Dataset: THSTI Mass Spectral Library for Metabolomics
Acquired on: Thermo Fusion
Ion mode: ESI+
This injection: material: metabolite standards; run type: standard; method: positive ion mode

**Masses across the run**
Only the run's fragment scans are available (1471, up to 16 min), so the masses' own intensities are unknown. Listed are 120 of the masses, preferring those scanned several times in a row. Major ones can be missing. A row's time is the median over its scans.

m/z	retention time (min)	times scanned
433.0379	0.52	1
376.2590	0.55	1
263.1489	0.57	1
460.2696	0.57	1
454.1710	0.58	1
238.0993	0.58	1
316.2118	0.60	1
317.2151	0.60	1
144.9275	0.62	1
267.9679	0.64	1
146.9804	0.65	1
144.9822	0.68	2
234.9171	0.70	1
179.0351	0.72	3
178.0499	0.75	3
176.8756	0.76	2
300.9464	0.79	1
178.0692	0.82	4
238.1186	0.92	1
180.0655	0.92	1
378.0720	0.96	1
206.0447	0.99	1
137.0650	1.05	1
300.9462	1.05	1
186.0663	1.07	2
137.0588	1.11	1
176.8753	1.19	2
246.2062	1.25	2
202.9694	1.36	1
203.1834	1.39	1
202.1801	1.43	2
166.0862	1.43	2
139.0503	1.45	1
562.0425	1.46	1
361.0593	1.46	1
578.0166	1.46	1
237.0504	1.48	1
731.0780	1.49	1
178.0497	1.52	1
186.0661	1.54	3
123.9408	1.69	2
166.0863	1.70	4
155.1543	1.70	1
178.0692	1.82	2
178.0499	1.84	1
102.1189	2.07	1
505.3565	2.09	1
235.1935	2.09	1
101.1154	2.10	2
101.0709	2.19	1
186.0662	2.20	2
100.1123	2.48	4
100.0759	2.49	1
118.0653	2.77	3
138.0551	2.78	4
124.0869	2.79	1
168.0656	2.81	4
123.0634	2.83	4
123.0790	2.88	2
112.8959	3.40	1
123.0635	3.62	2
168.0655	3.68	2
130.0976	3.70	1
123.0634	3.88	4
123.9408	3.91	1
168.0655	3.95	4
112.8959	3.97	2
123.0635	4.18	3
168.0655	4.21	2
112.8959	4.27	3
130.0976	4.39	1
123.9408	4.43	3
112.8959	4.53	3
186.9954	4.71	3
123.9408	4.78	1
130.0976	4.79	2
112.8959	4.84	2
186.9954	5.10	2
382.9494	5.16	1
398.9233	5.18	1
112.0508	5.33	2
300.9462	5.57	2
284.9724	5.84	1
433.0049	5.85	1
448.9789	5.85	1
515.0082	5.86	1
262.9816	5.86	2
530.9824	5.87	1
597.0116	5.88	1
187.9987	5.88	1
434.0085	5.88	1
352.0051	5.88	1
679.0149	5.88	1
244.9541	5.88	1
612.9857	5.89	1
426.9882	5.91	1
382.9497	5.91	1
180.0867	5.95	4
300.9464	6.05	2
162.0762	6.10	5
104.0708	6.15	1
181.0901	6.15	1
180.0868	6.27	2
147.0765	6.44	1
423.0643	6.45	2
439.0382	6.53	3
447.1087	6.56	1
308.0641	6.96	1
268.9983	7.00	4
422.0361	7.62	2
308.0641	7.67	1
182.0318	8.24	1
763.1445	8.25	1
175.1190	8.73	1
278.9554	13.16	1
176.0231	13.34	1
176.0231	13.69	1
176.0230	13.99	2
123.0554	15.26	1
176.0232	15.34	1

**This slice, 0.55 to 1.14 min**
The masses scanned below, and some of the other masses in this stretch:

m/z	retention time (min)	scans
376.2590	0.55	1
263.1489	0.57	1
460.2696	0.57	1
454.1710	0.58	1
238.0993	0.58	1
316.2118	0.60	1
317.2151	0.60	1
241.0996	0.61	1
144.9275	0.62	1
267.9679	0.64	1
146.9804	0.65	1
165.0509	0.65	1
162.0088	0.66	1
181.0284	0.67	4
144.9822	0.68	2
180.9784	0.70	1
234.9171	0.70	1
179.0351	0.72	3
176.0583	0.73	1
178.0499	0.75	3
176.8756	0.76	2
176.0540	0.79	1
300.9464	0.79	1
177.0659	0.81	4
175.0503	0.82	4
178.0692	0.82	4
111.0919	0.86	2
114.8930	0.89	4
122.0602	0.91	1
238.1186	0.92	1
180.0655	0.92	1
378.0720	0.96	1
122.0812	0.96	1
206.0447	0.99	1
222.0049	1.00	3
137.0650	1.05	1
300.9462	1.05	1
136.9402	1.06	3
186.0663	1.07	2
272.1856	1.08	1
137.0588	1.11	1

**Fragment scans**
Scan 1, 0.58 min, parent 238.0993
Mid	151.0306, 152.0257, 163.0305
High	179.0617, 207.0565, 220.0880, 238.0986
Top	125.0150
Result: [M+H]+ of Ketamine (C13H16ClNO); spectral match. CNC1(c2ccccc2Cl)CCCCC1=O.
Assigned peaks:
  238.0986 precursor
  220.0880 C13H15ClN+
  207.0565 C12H12ClO+
  179.0617 C11H12Cl+
  163.0305 C10H8Cl+
  152.0257 C8H7ClN+
  151.0306 C9H8Cl+
  125.0150 C7H6Cl+ chlorobenzyl

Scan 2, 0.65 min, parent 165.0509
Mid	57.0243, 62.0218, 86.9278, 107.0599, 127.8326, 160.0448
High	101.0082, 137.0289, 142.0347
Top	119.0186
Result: Reads as magnesium adduct ion (MgC6H9N2O2+).

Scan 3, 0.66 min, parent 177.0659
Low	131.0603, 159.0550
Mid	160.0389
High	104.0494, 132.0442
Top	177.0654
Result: Ion formula C9H9N2O2+; adduct and structure open.
Assigned peaks:
  177.0654 precursor
  160.0389 C9H6NO2+
  159.0550 C9H7N2O+
  132.0442 C8H6NO+
  131.0603 C8H7N2+
  104.0494 C7H6N+

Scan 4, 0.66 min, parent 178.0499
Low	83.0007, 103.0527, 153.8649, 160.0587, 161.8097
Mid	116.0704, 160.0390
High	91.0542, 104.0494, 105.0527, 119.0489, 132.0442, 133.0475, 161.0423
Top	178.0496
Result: Ion formula C9H8NO3+; adduct and structure open.
Assigned peaks:
  178.0496 precursor
  160.0390 C9H6NO2+
  132.0442 C8H6NO+
  119.0489 C8H7O+
  104.0494 C7H6N+
  91.0542 C7H7+

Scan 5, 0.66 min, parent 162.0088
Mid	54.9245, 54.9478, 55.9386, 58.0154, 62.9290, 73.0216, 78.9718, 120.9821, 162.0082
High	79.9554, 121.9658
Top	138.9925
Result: Reads as inorganic or metal-containing ion. A better scan would help confirm this.

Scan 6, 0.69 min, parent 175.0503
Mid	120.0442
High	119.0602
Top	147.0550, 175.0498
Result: Ion formula C9H7N2O2+; adduct and structure open.
Assigned peaks:
  175.0498 precursor
  147.0550 C8H7N2O+
  120.0442 C7H6NO+
  119.0602 C7H7N2+

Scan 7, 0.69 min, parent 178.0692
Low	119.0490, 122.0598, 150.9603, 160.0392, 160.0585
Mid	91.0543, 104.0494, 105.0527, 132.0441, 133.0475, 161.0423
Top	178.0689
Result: Ion formula C9H9N2O2+; adduct and structure open. The selected precursor is its M+1 isotope peak.

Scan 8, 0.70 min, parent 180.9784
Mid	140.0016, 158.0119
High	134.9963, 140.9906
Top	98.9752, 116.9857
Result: Reads as inorganic or metal-containing ion.

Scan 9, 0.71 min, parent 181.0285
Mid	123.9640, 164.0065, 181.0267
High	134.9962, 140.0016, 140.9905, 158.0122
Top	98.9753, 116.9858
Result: Reads as calcium adduct ion (CaC6H9N2O2+).

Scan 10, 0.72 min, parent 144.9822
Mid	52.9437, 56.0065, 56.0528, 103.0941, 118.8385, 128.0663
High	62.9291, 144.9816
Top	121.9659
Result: Reads as inorganic or metal-containing ion.

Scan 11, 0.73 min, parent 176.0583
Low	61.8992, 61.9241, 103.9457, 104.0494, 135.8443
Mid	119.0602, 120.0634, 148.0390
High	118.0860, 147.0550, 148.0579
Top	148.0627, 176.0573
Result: Losses from the precursor: CO to 148.0627. Low-mass fragments fit 119.0602 C7H7N2+, 104.0494 C7H6N+. No confident formula. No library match.

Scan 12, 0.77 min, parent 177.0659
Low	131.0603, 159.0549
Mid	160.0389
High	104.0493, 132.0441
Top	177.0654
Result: C9H9N2O2+; most likely C9H8N2O2 as [M+H]+. No structure assigned.
Assigned peaks:
  177.0654 precursor
  160.0389 C9H6NO2+
  159.0549 C9H7N2O+
  132.0441 C8H6NO+
  131.0603 C8H7N2+
  104.0493 C7H6N+

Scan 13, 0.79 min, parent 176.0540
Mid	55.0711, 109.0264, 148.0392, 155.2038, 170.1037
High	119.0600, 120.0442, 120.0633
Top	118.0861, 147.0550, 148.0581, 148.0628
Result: Ion formula C9H7N2O2+; adduct and structure open. The selected precursor is its M+1 isotope peak.

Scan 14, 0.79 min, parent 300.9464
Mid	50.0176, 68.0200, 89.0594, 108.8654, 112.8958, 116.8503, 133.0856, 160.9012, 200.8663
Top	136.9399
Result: Reads as salt cluster ion (C6H9O6Na2K2+). A better scan would help confirm this.

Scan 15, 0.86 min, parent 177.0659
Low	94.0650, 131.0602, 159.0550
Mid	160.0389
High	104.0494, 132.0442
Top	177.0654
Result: C9H9N2O2+; most likely C9H8N2O2 as [M+H]+. No structure assigned.
Assigned peaks:
  177.0654 precursor
  160.0389 C9H6NO2+
  159.0550 C9H7N2O+
  132.0442 C8H6NO+
  131.0602 C8H7N2+
  104.0494 C7H6N+
  94.0650 C6H8N+

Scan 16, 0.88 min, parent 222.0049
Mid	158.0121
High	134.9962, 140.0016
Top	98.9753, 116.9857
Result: Reads as calcium adduct ion (CaC6H9NO4Na+).

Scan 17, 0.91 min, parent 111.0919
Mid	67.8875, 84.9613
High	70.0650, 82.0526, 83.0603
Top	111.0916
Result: Ion formula C6H11N2+; adduct and structure open.
Assigned peaks:
  111.0916 precursor
  83.0603 C4H7N2+
  70.0650 C4H8N+

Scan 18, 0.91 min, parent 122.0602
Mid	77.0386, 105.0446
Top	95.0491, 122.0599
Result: Ion formula C7H8NO+; adduct and structure open.
Assigned peaks:
  122.0599 precursor
  95.0491 C6H7O+
  77.0386 C6H5+

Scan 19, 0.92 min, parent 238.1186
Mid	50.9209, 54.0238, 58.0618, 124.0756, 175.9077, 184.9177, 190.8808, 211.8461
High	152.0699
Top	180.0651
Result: Low-mass fragments fit 124.0756 C7H10NO+. Candidate ion formulas, none certain: C11H16N3O3+ 0.50. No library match.

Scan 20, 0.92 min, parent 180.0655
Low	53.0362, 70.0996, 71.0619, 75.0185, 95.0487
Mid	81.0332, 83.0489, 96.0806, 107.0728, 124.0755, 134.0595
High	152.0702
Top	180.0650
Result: Ion formula C9H10NO3+; adduct and structure open.
Assigned peaks:
  180.0650 precursor
  152.0702 C8H10NO2+
  134.0595 C8H8NO+
  124.0755 C7H10NO+
  107.0728 C7H9N+•
  96.0806 C6H10N+
  95.0487 C6H7O+
  83.0489 C5H7O+
  81.0332 C5H5O+

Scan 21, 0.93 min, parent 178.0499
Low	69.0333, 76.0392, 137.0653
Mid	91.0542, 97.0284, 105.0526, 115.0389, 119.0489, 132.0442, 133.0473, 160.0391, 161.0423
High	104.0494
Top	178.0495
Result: Ion formula C9H8NO3+; adduct and structure open.
Assigned peaks:
  178.0495 precursor
  160.0391 C9H6NO2+
  132.0442 C8H6NO+
  119.0489 C8H7O+
  104.0494 C7H6N+
  97.0284 C5H5O2+
  91.0542 C7H7+
  69.0333 C4H5O+

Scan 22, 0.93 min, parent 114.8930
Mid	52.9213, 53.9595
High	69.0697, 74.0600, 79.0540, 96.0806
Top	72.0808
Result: No confident formula. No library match.

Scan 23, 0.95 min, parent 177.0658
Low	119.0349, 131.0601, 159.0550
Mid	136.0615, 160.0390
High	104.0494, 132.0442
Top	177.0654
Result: Ion formula C9H9N2O2+; adduct and structure open.
Assigned peaks:
  177.0654 precursor
  160.0390 C9H6NO2+
  159.0550 C9H7N2O+
  132.0442 C8H6NO+
  131.0601 C8H7N2+
  104.0494 C7H6N+

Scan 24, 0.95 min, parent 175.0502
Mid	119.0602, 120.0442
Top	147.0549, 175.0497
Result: C9H7N2O2+; most likely C9H6N2O2 as [M+H]+. No structure assigned.
Assigned peaks:
  175.0497 precursor
  147.0549 C8H7N2O+
  120.0442 C7H6NO+
  119.0602 C7H7N2+
Structure candidates for C9H6N2O2 [M+H]+, most likely first:
  Toluene diisocyanate, Cc1ccc(N=C=O)cc1N=C=O, p=28%
  5-[(E)-(5-oxopyrrol-2-ylidene)methyl]pyrrol-2-one, O=C1C=CC(C=C2C=CC(=O)N2)=N1, p=4%
  6-methylquinoxaline-5,8-dione, CC1=CC(=O)c2nccnc2C1=O, p=3%
  none of these, p=65%

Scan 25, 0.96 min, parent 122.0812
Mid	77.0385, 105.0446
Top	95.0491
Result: Ion formula probably C4H12NO3+. Some main peaks are unassigned, so the spectrum may be mixed.

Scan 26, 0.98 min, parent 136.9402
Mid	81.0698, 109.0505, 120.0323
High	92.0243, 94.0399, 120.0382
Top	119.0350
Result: No confident formula. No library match.

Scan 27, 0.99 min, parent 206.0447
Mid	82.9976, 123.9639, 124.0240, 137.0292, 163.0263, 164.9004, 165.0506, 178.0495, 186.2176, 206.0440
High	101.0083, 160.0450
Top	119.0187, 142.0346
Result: Ion formula C10H8NO4+; adduct and structure open. A better scan would help confirm this. Some main peaks are unassigned, so the spectrum may be mixed.

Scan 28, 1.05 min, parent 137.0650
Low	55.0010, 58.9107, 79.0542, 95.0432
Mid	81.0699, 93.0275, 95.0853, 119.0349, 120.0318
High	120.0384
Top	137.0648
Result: Ion formula C5H6N5+; adduct and structure open. The selected precursor is its M+1 isotope peak.

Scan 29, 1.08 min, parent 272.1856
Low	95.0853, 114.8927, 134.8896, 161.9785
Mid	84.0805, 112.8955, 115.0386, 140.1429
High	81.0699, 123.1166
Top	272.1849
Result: [M+H]+ of C14H25NO4; a weak lead is COC(=O)CCC(=O)OC1CC(C)(C)NC(C)(C)C1 or something close to it.
Assigned peaks:
  272.1849 precursor
  140.1429 C9H18N+
  123.1166 C9H15+
  115.0386 C5H7O3+
  95.0853 C7H11+
  84.0805 C5H10N+
  81.0699 C6H9+
Structure candidates for C14H25NO4 [M+H]+, most likely first:
  COC(=O)CCC(=O)OC1CC(C)(C)NC(C)(C)C1, p=38%
  CC1(C)CC(OC(=O)CCCC(=O)O)CC(C)(C)N1, p=37%
  none of these, p=25%

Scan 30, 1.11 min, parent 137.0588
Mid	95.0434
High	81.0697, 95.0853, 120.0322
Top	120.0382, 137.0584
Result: Losses from the precursor: NH3 to 120.0322. Low-mass fragments fit 81.0697 C6H9+. No confident formula. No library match.

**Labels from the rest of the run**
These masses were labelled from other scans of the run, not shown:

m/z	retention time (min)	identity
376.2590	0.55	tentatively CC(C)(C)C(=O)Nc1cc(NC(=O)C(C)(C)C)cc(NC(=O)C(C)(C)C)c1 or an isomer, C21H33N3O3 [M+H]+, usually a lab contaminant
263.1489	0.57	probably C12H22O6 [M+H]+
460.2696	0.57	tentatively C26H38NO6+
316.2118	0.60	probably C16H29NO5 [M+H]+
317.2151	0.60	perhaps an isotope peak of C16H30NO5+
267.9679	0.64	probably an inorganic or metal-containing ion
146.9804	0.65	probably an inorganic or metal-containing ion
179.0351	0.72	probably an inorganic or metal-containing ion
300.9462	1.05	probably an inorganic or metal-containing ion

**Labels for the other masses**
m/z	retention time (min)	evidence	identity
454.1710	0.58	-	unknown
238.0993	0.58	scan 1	putatively Ketamine, C13H16ClNO [M+H]+
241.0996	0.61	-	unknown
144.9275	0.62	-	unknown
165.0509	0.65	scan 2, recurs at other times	probably a magnesium adduct ion (perhaps background, or a peak's tail)
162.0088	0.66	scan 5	probably an inorganic or metal-containing ion
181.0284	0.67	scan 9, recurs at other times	probably a calcium adduct ion (perhaps background, or a peak's tail)
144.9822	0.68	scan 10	probably an inorganic or metal-containing ion
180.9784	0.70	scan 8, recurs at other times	probably an inorganic or metal-containing ion (perhaps background, or a peak's tail)
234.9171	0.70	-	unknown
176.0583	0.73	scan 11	unknown
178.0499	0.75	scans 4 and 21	C9H8NO3+
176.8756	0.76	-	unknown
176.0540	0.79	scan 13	perhaps an isotope peak of C9H7N2O2+
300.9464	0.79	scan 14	probably a salt cluster ion
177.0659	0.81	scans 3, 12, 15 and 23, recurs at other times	probably C9H8N2O2 [M+H]+ (perhaps background, or a peak's tail)
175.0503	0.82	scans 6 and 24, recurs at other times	probably C9H6N2O2 [M+H]+ (perhaps background, or a peak's tail)
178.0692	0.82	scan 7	perhaps an isotope peak of C9H9N2O2+
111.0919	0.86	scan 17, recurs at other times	C6H11N2+ (perhaps background, or a peak's tail)
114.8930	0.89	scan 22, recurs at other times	unknown (perhaps background, or a peak's tail)
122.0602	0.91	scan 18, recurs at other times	C7H8NO+ (perhaps background, or a peak's tail)
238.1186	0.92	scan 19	unknown
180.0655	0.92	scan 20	C9H10NO3+
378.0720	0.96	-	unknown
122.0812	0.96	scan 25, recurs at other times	tentatively C4H12NO3+ (the spectrum may be mixed) (perhaps background, or a peak's tail)
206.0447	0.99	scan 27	probably C10H8NO4+ (the spectrum may be mixed)
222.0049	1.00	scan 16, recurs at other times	probably a calcium adduct ion (perhaps background, or a peak's tail)
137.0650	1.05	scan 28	perhaps an isotope peak of C5H6N5+
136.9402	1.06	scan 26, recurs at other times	unknown (perhaps background, or a peak's tail)
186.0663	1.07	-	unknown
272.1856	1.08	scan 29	tentatively COC(=O)CCC(=O)OC1CC(C)(C)NC(C)(C)C1 or an isomer, C14H25NO4 [M+H]+, usually a lab contaminant
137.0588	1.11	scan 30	unknown